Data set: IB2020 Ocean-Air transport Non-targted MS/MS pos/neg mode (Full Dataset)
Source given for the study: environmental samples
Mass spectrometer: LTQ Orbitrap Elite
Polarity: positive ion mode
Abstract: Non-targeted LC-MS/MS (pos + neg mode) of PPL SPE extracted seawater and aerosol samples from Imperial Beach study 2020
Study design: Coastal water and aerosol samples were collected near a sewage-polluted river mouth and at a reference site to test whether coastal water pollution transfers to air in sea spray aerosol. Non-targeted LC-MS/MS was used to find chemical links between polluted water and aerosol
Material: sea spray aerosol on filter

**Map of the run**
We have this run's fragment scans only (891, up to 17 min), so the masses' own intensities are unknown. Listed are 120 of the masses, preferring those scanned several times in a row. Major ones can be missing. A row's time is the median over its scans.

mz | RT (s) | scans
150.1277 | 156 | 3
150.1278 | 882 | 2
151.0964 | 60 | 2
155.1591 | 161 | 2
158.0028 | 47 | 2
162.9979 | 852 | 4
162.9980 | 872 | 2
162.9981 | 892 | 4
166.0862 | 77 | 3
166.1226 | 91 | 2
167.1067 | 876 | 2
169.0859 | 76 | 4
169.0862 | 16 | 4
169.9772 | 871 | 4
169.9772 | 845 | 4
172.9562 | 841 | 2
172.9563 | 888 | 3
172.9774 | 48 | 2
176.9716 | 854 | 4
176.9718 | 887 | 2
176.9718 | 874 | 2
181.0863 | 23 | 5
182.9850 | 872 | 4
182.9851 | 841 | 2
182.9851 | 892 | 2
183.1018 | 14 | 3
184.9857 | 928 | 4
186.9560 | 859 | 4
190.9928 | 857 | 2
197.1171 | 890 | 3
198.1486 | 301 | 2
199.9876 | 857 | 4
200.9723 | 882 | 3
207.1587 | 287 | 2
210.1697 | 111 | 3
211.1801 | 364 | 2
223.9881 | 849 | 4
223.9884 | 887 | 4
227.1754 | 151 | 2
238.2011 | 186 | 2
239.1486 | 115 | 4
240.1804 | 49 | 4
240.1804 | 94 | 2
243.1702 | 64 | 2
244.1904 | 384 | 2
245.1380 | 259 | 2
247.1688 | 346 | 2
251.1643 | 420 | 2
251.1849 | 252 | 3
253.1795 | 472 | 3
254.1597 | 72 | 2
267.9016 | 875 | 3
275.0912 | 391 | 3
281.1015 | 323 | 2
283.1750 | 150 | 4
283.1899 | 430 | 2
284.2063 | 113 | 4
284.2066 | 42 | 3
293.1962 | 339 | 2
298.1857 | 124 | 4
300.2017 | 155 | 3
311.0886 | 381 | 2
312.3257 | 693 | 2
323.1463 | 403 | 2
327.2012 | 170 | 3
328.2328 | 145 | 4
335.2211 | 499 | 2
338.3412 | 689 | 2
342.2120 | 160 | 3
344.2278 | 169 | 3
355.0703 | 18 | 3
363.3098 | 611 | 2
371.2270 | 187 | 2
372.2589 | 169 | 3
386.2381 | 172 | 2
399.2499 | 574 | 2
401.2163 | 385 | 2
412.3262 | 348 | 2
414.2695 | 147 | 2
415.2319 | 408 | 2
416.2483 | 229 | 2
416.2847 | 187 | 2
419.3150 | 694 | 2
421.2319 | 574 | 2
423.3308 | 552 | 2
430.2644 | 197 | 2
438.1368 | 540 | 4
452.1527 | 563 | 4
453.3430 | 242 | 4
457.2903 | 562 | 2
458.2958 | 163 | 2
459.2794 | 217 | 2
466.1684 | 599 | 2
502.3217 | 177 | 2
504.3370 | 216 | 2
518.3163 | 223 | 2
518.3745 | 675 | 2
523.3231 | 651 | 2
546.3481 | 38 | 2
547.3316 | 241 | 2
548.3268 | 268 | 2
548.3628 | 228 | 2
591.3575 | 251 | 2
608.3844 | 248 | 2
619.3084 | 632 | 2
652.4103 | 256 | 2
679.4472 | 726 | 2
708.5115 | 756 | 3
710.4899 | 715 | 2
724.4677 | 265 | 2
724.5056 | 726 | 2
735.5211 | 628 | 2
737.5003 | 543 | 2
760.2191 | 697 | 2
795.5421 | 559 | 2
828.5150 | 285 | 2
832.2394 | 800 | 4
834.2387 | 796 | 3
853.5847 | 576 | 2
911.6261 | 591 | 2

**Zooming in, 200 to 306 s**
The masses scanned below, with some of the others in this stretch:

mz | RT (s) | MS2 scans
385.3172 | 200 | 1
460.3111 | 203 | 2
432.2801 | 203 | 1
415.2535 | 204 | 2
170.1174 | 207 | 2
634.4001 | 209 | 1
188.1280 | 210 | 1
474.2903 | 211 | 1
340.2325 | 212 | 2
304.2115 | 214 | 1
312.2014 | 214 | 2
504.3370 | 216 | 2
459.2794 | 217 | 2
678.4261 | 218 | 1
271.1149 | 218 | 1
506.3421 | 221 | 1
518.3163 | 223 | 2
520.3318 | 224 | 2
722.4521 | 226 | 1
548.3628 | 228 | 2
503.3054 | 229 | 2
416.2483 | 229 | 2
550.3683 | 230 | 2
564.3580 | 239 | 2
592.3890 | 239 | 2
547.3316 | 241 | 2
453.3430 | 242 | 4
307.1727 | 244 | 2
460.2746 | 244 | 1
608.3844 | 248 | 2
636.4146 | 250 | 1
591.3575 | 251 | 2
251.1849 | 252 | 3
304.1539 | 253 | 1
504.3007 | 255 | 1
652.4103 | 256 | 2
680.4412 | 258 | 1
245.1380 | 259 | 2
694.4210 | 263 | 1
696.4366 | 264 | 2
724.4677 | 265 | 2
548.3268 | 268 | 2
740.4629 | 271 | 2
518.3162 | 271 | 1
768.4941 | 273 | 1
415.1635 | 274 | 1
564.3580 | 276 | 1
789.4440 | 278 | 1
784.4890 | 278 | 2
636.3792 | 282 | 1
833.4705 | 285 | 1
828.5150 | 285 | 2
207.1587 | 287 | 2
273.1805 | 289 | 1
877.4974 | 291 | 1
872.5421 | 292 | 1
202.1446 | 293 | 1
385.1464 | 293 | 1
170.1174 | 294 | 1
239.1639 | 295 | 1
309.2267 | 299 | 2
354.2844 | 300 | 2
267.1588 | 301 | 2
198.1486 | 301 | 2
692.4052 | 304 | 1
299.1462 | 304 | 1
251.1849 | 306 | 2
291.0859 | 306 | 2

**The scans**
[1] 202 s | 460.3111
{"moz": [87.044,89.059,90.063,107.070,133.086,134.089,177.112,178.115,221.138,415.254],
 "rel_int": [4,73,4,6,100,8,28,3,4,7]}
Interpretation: Tentatively PEG-10EO, CCOCCOCCOCCOCCOCCOCCOCCOCCOCCO (C20H42O10, [M+NH4]+).
Fragment ions:
87.044 C4H7O2+
89.059 C4H9O2+
107.070 C4H11O3+
133.086 C6H13O3+
177.112 C8H17O4+
415.254 C18H39O10+ (C2H7N lost)
Candidates for C20H42O10 [M+NH4]+, with the chance of each:
PEG-10EO, CCOCCOCCOCCOCCOCCOCCOCCOCCOCCO (55%)
not listed (45%)

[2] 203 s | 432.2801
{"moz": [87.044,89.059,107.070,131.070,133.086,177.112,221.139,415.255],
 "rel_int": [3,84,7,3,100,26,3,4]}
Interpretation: [M+NH4]+ of C18H38O10, probably Nonaethylene glycol, OCCOCCOCCOCCOCCOCCOCCOCCOCCO. Class: Organooxygen compounds.
Fragment ions:
89.059 C4H9O2+
107.070 C4H11O3+
133.086 C6H13O3+
177.112 C8H17O4+
Candidates for C18H38O10 [M+NH4]+, with the chance of each:
Nonaethylene glycol, OCCOCCOCCOCCOCCOCCOCCOCCOCCO (88%)
not listed (12%)

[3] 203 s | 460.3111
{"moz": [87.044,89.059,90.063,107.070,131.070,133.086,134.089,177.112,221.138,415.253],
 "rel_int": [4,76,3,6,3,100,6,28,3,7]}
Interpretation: Tentatively PEG-10EO, CCOCCOCCOCCOCCOCCOCCOCCOCCOCCO (C20H42O10, [M+NH4]+).
Fragment ions:
89.059 C4H9O2+
107.070 C4H11O3+
133.086 C6H13O3+
177.112 C8H17O4+
415.253 C18H39O10+ (C2H7N lost)
Candidates for C20H42O10 [M+NH4]+, with the chance of each:
PEG-10EO, CCOCCOCCOCCOCCOCCOCCOCCOCCOCCO (55%)
not listed (45%)

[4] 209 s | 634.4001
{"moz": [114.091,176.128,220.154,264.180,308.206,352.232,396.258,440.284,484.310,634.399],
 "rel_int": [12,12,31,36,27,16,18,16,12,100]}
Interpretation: Best ion formula, uncertain: C28H60NO14+.
Fragment ions:
114.091 C6H12NO+
176.128 C8H18NO3+
220.154 C10H22NO4+
264.180 C12H26NO5+
308.206 C14H30NO6+
352.232 C16H34NO7+
396.258 C18H38NO8+
440.284 C20H42NO9+
484.310 C22H46NO10+
634.399 precursor
Candidates for C28H59NO14 [M+H]+, with the chance of each:
NCCOCCOCCOCCOCCOCCOCCOCCOCCOCCOCCOCCOCCOCCO (6%)
OCCOCCOCCOCCOCCOCCOCCNCCOCCOCCOCCOCCOCCOCCO (6%)
OCCOCCOCCOCCOCCOCCNCCOCCOCCOCCOCCOCCOCCOCCO (5%)
not listed (83%)

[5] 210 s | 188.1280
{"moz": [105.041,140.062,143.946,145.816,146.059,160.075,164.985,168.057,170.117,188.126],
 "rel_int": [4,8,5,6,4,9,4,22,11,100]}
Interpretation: Composition C9H18NO3+; not identified further. A better scan would help confirm this.

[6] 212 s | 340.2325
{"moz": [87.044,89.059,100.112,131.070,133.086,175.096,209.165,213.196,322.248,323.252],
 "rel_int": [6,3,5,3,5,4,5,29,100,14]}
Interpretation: Best ion formula, uncertain: C15H34NO7+. A better scan would help confirm this.

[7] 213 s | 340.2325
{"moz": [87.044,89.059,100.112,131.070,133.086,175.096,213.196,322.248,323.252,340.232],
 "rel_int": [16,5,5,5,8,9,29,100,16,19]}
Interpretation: Best ion formula, uncertain: C15H34NO7+. A better scan would help confirm this.

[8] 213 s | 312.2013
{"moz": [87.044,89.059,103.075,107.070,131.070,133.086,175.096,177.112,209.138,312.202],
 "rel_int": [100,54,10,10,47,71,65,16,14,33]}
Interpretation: Ion C13H30NO7+, likely [M+NH4]+ of C13H26O7; structure open.
Fragment ions:
87.044 C4H7O2+
89.059 C4H9O2+
103.075 C5H11O2+
107.070 C4H11O3+
131.070 C6H11O3+
133.086 C6H13O3+
177.112 C8H17O4+
209.138 C9H21O5+
312.202 precursor
Candidates for C13H26O7 [M+NH4]+, with the chance of each:
COCCOCCOCCOCCOCCC(=O)OC (29%)
OCCOCCOCCOCCOCCOCC1CO1 (4%)
COCCOCCOCCOCCOCCOCC=O (4%)
not listed (63%)

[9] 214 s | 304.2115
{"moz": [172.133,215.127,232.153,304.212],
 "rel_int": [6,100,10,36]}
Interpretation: Ranked ion formulas (unconfirmed): C15H30NO5+, score 0.88. If right, neutral C15H29NO5, [M+H]+. Assuming C15H30NO5+: assigned product ions: 232.153 C11H22NO4+, 215.127 C11H19O4+, 172.133 C9H18NO2+. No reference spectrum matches.

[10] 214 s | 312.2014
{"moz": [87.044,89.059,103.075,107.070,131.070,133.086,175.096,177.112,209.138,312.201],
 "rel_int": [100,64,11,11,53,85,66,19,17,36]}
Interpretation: Ion C13H30NO7+, likely [M+NH4]+ of C13H26O7; structure open.
Fragment ions:
87.044 C4H7O2+
89.059 C4H9O2+
103.075 C5H11O2+
107.070 C4H11O3+
131.070 C6H11O3+
133.086 C6H13O3+
177.112 C8H17O4+
209.138 C9H21O5+
312.201 precursor
Candidates for C13H26O7 [M+NH4]+, with the chance of each:
COCCOCCOCCOCCOCCC(=O)OC (29%)
OCCOCCOCCOCCOCCOCC1CO1 (4%)
COCCOCCOCCOCCOCCOCC=O (4%)
not listed (63%)

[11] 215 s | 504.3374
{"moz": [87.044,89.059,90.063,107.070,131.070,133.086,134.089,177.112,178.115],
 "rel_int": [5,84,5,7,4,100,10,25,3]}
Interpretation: Tentatively CCOCCOCCOCCOCCOCCOCCOCCOCCOCCOCCO (C22H46O11, [M+NH4]+).
Fragment ions:
87.044 C4H7O2+
89.059 C4H9O2+
107.070 C4H11O3+
133.086 C6H13O3+
177.112 C8H17O4+
Candidates for C22H46O11 [M+NH4]+, with the chance of each:
CCOCCOCCOCCOCCOCCOCCOCCOCCOCCOCCO (63%)
OCCOCCOCCOCCOCCCCOCCOCCOCCOCCOCCO (3%)
not listed (34%)

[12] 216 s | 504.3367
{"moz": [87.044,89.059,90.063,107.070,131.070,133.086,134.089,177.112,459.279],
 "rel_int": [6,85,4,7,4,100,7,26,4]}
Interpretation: Tentatively CCOCCOCCOCCOCCOCCOCCOCCOCCOCCOCCO (C22H46O11, [M+NH4]+). Class: Organooxygen compounds.
Fragment ions:
87.044 C4H7O2+
89.059 C4H9O2+
107.070 C4H11O3+
133.086 C6H13O3+
177.112 C8H17O4+
Candidates for C22H46O11 [M+NH4]+, with the chance of each:
CCOCCOCCOCCOCCOCCOCCOCCOCCOCCOCCO (64%)
OCCOCCOCCOCCOCCCCOCCOCCOCCOCCOCCO (3%)
not listed (33%)

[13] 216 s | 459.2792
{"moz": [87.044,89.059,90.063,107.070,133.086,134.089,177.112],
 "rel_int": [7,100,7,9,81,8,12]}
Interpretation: [M+H]+ of C20H42O11, probably decaethylene glycol, OCCOCCOCCOCCOCCOCCOCCOCCOCCOCCO.
Fragment ions:
87.044 C4H7O2+
89.059 C4H9O2+
107.070 C4H11O3+
133.086 C6H13O3+
177.112 C8H17O4+
Candidates for C20H42O11 [M+H]+, with the chance of each:
decaethylene glycol, OCCOCCOCCOCCOCCOCCOCCOCCOCCOCCO (71%)
not listed (29%)

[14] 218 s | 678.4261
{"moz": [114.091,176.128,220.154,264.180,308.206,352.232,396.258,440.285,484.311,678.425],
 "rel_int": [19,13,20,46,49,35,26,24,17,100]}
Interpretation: Fragments with one fitting formula: 114.091 C6H12NO+. Formula: undetermined. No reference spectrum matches.

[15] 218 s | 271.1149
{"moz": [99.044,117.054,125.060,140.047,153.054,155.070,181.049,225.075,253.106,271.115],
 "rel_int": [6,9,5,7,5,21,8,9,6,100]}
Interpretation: Best ion formula, uncertain: C11H20NaO6+. This ion alone may not settle the call.
Fragment ions:
99.044 C5H7O2+
117.054 C5H9O3+
125.060 C7H9O2+
140.047 C7H8O3+•
153.054 C8H9O3+
155.070 C8H11O3+
271.115 precursor

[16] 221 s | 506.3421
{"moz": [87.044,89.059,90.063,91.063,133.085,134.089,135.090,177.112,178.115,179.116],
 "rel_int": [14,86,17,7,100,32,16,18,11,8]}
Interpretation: Fragments with one fitting formula: 133.085 C6H13O3+, 89.059 C4H9O2+, 87.044 C4H7O2+. Often a marker: 133.085 (polyethylene glycol unit), 89.059 (polyethylene glycol unit); isomers are possible. Formula: undetermined. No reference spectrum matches.

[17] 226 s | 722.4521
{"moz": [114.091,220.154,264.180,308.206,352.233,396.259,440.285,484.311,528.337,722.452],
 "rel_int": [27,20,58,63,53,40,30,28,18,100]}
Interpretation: Fragments with one fitting formula: 114.091 C6H12NO+. Formula: undetermined. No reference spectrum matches.

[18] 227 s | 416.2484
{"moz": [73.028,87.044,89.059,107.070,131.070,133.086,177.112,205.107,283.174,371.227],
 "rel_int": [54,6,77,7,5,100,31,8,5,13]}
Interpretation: Ion C17H38NO10+, likely [M+NH4]+ of C17H34O10; structure open.
Fragment ions:
73.028 C3H5O2+
87.044 C4H7O2+
89.059 C4H9O2+
107.070 C4H11O3+
131.070 C6H11O3+
133.086 C6H13O3+
177.112 C8H17O4+
205.107 C9H17O5+
283.174 C12H27O7+
371.227 C16H35O9+ (CH3NO lost)
Candidates for C17H34O10 [M+NH4]+, with the chance of each:
O=COCCOCCOCCOCCOCCOCCOCCOCCO (in silico) (21%)
not listed (79%)

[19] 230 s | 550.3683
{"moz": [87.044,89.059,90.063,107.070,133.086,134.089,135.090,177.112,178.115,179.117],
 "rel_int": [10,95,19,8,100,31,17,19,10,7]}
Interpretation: Fragments with one fitting formula: 133.086 C6H13O3+, 107.070 C4H11O3+, 89.059 C4H9O2+, 87.044 C4H7O2+. Often a marker: 133.086 (polyethylene glycol unit), 89.059 (polyethylene glycol unit); isomers are possible. Formula: undetermined. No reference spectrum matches.

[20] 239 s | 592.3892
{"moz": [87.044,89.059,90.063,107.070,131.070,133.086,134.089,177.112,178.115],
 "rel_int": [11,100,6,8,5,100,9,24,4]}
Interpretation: Ion C26H58NO13+, likely [M+NH4]+ of C26H54O13; structure open.
Fragment ions:
87.044 C4H7O2+
89.059 C4H9O2+
107.070 C4H11O3+
131.070 C6H11O3+
133.086 C6H13O3+
177.112 C8H17O4+
Candidates for C26H54O13 [M+NH4]+, with the chance of each:
CCOCCOCCOCCOCCOCCOCCOCCOCCOCCOCCOCCOCCO (43%)
OCCOCCOCCOCCOCCOCCCCOCCOCCOCCOCCOCCOCCO (5%)
not listed (52%)

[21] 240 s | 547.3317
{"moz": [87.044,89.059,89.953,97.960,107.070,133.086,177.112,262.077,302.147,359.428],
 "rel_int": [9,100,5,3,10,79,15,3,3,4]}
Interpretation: [M+H]+ of C24H50O13, probably dodecaethylene glycol, OCCOCCOCCOCCOCCOCCOCCOCCOCCOCCOCCOCCO.
Fragment ions:
87.044 C4H7O2+
89.059 C4H9O2+
107.070 C4H11O3+
133.086 C6H13O3+
177.112 C8H17O4+
Candidates for C24H50O13 [M+H]+, with the chance of each:
dodecaethylene glycol, OCCOCCOCCOCCOCCOCCOCCOCCOCCOCCOCCOCCO (82%)
not listed (18%)

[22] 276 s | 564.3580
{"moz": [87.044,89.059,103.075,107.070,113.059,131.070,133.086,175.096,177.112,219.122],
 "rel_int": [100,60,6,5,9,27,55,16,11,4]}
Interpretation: [M+NH4]+ of C24H50O13, probably dodecaethylene glycol, OCCOCCOCCOCCOCCOCCOCCOCCOCCOCCOCCOCCO. Class: Organooxygen compounds.
Fragment ions:
87.044 C4H7O2+
89.059 C4H9O2+
103.075 C5H11O2+
107.070 C4H11O3+
113.059 C6H9O2+
131.070 C6H11O3+
133.086 C6H13O3+
175.096 C8H15O4+
177.112 C8H17O4+
Candidates for C24H50O13 [M+NH4]+, with the chance of each:
dodecaethylene glycol, OCCOCCOCCOCCOCCOCCOCCOCCOCCOCCOCCOCCO (86%)
not listed (14%)

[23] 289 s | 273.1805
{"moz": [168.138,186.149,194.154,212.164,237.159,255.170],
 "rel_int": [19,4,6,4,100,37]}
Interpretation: Ion C13H25N2O4+, likely [M+H]+ of C13H24N2O4; structure open.
Fragment ions:
168.138 C10H18NO+
186.149 C10H20NO2+ (C3H5NO2 lost)
194.154 C12H20NO+ (CH5NO3 lost)
212.164 C12H22NO2+ (CH3NO2 lost)
237.159 C13H21N2O2+ (2 H2O lost)
255.170 C13H23N2O3+ (H2O lost)

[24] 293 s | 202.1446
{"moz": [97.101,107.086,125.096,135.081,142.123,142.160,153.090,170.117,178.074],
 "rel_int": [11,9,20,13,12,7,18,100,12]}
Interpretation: Mass differences fit CH4O to 170.117, C2H4O2 to 142.123. Fragments with one fitting formula: 170.117 C9H16NO2+, 125.096 C8H13O+, 97.101 C7H13+. Formula: undetermined. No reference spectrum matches.

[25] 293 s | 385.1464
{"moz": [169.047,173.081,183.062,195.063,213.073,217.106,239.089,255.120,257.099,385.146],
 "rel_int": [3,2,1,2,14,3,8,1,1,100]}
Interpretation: Ion C16H26NaO9+, likely [M+Na]+ of C16H26O9; structure open. Class: Carboxylic acids and derivatives.
Fragment ions:
169.047 C6H10NaO4+
173.081 C8H13O4+
183.062 C7H12NaO4+
195.063 C8H12NaO4+
213.073 C8H14NaO5+
217.106 C10H17O5+
239.089 C10H16NaO5+
255.120 C11H20NaO5+
257.099 C10H18NaO6+
385.146 precursor
Candidates for C16H26O9 [M+Na]+, with the chance of each:
O=C(O)CCCCC(=O)OCCOC(=O)CCCCC(=O)OCCO (in silico) (19%)
not listed (81%)

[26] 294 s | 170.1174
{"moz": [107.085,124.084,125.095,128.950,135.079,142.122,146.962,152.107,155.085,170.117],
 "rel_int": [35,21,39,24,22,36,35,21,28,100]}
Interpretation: Composition C9H16NO2+; not identified further.
Fragment ions:
107.085 C8H11+ (CH5NO2 lost)
125.095 C8H13O+ (CH3NO lost)
135.079 C9H11O+ (H2O + NH3 lost)
142.122 C8H16NO+ (CO lost)
152.107 C9H14NO+ (H2O lost)
170.117 precursor

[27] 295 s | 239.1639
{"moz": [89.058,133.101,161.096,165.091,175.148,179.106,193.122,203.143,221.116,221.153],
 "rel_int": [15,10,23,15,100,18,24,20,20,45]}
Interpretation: Composition C14H23O3+; not identified further.
Fragment ions:
133.101 C10H13+
161.096 C11H13O+
165.091 C10H13O2+ (C4H10O lost)
175.148 C13H19+ (CH2O2 + H2O lost)
179.106 C11H15O2+ (C3H8O lost)
193.122 C12H17O2+ (C2H6O lost)
203.143 C14H19O+ (2 H2O lost)
221.153 C14H21O2+ (H2O lost)

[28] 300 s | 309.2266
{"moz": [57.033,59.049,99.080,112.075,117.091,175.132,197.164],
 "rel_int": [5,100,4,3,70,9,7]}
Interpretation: Composition C15H33O6+; not identified further.
Fragment ions:
57.033 C3H5O+
59.049 C3H7O+
117.091 C6H13O2+
175.132 C9H19O3+

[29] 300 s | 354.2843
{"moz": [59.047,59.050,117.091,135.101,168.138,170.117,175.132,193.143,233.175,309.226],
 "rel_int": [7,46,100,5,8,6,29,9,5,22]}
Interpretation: Ion C17H40NO6+, likely [M+NH4]+ of C17H36O6; structure open.
Fragment ions:
59.050 C3H7O+
117.091 C6H13O2+
135.101 C6H15O3+
168.138 C10H18NO+
170.117 C9H16NO2+
175.132 C9H19O3+
193.143 C9H21O4+
309.226 C15H33O6+ (C2H7N lost)
Candidates for C17H36O6 [M+NH4]+, with the chance of each:
CCOCC(C)OCC(C)OCC(C)OCC(C)OCC(C)O (19%)
CCOC(C)COC(C)COC(C)COC(C)COC(C)CO (14%)
not listed (67%)

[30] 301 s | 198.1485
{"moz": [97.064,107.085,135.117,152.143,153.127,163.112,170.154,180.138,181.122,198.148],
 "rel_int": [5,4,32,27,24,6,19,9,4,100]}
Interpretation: Composition C11H20NO2+; not identified further.
Fragment ions:
97.064 C6H9O+
107.085 C8H11+ (C3H9NO2 lost)
135.117 C10H15+ (CH5NO2 lost)
152.143 C10H18N+ (CH2O2 lost)
153.127 C10H17O+ (CH3NO lost)
163.112 C11H15O+ (H2O + NH3 lost)
170.154 C10H20NO+ (CO lost)
180.138 C11H18NO+ (H2O lost)
181.122 C11H17O2+ (NH3 lost)
198.148 precursor

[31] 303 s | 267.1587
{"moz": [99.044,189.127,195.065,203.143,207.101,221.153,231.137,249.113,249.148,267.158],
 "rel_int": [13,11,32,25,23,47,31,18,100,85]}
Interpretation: Ion C15H23O4+, likely [M+H]+ of C15H22O4; structure open.
Fragment ions:
99.044 C5H7O2+
189.127 C13H17O+ (C2H6O3 lost)
195.065 C10H11O4+ (C5H12 lost)
203.143 C14H19O+ (CH2O2 + H2O lost)
207.101 C12H15O3+ (C3H8O lost)
221.153 C14H21O2+ (CH2O2 lost)
231.137 C15H19O2+ (2 H2O lost)
249.148 C15H21O3+ (H2O lost)
267.158 precursor
Candidates for C15H22O4 [M+H]+, with the chance of each:
CC1=COC2OC3(C)CCC4C(C)CCC1C24OO3 (21%)
Deoxyartemisinin, CC1CCC2C(C)C(=O)OC3OC4(C)CCC1C32O4 (3%)
not listed (76%)

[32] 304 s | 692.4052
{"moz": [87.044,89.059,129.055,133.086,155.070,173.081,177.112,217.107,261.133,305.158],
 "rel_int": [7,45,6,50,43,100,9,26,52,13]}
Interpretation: [M+NH4]+ of C30H58O16; a weak lead is O=C(O)CCCCC(=O)OCCOCCOCCOCCOCCOCCOCCOCCOCCOCCOCCOCCO or something close to it.
Fragment ions:
87.044 C4H7O2+
89.059 C4H9O2+
129.055 C6H9O3+
133.086 C6H13O3+
155.070 C8H11O3+
173.081 C8H13O4+
177.112 C8H17O4+
217.107 C10H17O5+
261.133 C12H21O6+
305.158 C14H25O7+
Candidates for C30H58O16 [M+NH4]+, with the chance of each:
O=C(O)CCCCC(=O)OCCOCCOCCOCCOCCOCCOCCOCCOCCOCCOCCOCCO (37%)
not listed (63%)

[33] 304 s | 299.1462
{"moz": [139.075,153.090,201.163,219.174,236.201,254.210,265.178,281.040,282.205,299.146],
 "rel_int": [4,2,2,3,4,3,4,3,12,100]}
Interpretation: Best ion formula, uncertain: C13H24NaO6+. This ion alone may not settle the call.

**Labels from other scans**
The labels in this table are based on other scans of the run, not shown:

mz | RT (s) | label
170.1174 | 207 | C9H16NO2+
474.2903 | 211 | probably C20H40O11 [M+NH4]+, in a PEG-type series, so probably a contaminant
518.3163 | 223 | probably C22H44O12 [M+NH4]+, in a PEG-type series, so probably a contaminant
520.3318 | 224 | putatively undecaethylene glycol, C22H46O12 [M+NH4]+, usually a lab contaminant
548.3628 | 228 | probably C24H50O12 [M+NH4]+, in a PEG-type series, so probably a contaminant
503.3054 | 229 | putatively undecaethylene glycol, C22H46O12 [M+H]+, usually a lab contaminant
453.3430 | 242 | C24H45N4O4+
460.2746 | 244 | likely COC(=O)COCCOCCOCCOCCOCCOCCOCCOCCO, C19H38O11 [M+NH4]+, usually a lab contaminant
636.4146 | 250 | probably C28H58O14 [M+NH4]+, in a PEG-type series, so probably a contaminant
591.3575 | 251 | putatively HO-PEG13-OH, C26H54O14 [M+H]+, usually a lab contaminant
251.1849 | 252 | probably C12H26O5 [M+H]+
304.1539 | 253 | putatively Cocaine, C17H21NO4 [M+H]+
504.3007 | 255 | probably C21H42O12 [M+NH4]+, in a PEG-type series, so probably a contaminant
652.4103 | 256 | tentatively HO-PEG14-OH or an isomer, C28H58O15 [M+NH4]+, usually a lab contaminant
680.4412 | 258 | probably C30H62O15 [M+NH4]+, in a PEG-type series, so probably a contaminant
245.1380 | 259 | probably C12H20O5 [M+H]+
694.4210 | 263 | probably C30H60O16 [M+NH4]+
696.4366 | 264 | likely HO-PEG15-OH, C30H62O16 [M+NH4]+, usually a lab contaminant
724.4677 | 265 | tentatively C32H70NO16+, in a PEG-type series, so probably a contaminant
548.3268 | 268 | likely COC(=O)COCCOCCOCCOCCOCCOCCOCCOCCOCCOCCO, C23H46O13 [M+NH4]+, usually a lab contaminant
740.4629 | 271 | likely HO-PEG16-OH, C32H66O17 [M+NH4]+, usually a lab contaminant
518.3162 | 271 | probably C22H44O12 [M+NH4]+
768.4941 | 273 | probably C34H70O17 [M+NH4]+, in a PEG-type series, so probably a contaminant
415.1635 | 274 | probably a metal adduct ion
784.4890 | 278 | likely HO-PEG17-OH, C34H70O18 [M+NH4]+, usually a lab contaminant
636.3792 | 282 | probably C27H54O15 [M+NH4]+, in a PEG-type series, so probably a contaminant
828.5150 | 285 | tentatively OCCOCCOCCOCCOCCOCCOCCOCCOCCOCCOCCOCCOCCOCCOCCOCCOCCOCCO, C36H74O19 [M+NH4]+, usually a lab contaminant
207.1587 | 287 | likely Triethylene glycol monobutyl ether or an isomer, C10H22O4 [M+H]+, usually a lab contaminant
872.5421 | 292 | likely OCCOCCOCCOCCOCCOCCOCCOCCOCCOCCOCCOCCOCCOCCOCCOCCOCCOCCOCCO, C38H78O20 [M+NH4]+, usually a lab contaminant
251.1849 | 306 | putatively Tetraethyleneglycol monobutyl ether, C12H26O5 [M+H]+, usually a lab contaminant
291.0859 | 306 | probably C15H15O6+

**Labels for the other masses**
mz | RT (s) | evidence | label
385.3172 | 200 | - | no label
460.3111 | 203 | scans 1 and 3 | tentatively PEG-10EO, C20H42O10 [M+NH4]+, usually a lab contaminant
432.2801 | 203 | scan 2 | likely Nonaethylene glycol, C18H38O10 [M+NH4]+, usually a lab contaminant
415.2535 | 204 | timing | probably [M+H]+ of the molecule that gives 432.2801 (likely Nonaethylene glycol), usually a lab contaminant
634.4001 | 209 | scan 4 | tentatively C28H60NO14+, in a PEG-type series, so probably a contaminant
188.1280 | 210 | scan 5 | probably C9H18NO3+
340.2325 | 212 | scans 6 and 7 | tentatively C15H34NO7+
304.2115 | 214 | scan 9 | no label
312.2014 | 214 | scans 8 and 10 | probably C13H26O7 [M+NH4]+
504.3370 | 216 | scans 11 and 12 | tentatively CCOCCOCCOCCOCCOCCOCCOCCOCCOCCOCCO, C22H46O11 [M+NH4]+, usually a lab contaminant
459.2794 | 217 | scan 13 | likely decaethylene glycol, C20H42O11 [M+H]+, usually a lab contaminant
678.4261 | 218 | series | probably an ethoxylated polymer, one of a series with steps of C2H4O
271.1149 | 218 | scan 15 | tentatively C11H20NaO6+
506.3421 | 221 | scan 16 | no label
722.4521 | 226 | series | probably an ethoxylated polymer, one of a series with steps of C2H4O
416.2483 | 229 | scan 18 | probably C17H34O10 [M+NH4]+, in a PEG-type series, so probably a contaminant
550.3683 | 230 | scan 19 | no label
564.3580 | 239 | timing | probably [M+NH4]+ of the molecule that gives 547.3316 (likely dodecaethylene glycol), usually a lab contaminant
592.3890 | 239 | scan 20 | probably C26H54O13 [M+NH4]+, in a PEG-type series, so probably a contaminant
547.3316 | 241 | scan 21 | likely dodecaethylene glycol, C24H50O13 [M+H]+, usually a lab contaminant
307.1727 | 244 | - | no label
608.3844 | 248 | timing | probably [M+NH4]+ of the molecule that gives 591.3575 (putatively HO-PEG13-OH), usually a lab contaminant
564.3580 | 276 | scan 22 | likely dodecaethylene glycol, C24H50O13 [M+NH4]+, usually a lab contaminant
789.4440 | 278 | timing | probably [M+Na]+ of the molecule that gives 784.4890 (likely HO-PEG17-OH), usually a lab contaminant
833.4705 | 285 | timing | probably [M+Na]+ of the molecule that gives 828.5150 (C36H74O19), usually a lab contaminant
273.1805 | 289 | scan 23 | probably C13H24N2O4 [M+H]+
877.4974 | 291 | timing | probably [M+Na]+ of the molecule that gives 872.5421 (C38H78O20), usually a lab contaminant
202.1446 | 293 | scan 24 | no label
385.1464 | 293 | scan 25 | probably C16H26O9 [M+Na]+
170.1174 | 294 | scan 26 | C9H16NO2+
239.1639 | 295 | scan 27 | C14H23O3+
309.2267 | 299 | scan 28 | C15H33O6+
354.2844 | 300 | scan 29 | probably C17H36O6 [M+NH4]+
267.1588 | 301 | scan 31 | probably C15H22O4 [M+H]+
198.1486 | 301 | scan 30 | C11H20NO2+
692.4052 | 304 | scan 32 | tentatively O=C(O)CCCCC(=O)OCCOCCOCCOCCOCCOCCOCCOCCOCCOCCOCCOCCO or an isomer, C30H58O16 [M+NH4]+, usually a lab contaminant
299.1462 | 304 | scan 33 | tentatively C13H24NaO6+

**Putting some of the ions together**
- At 203 s, 2 masses probably come from one molecule, likely Nonaethylene glycol (C18H38O10), usually a lab contaminant: 432.2801 [M+NH4]+ and 415.2535 [M+H]+.
- At 241 s, 2 masses probably come from one molecule, likely dodecaethylene glycol (C24H50O13), usually a lab contaminant: 547.3316 [M+H]+ and 564.3580 [M+NH4]+.
- At 251 s, 2 masses probably come from one molecule, putatively HO-PEG13-OH (C26H54O14), usually a lab contaminant: 591.3575 [M+H]+ and 608.3844 [M+NH4]+.
- At 278 s, 2 masses probably come from one molecule, likely HO-PEG17-OH (C34H70O18), usually a lab contaminant: 784.4890 [M+NH4]+ and 789.4440 [M+Na]+.
- At 285 s, 2 masses probably come from one molecule, tentatively OCCOCCOCCOCCOCCOCCOCCOCCOCCOCCOCCOCCOCCOCCOCCOCCOCCOCCO (C36H74O19), usually a lab contaminant: 828.5150 [M+NH4]+ and 833.4705 [M+Na]+.
- At 292 s, 2 masses probably come from one molecule, likely OCCOCCOCCOCCOCCOCCOCCOCCOCCOCCOCCOCCOCCOCCOCCOCCOCCOCCOCCO (C38H78O20), usually a lab contaminant: 872.5421 [M+NH4]+ and 877.4974 [M+Na]+.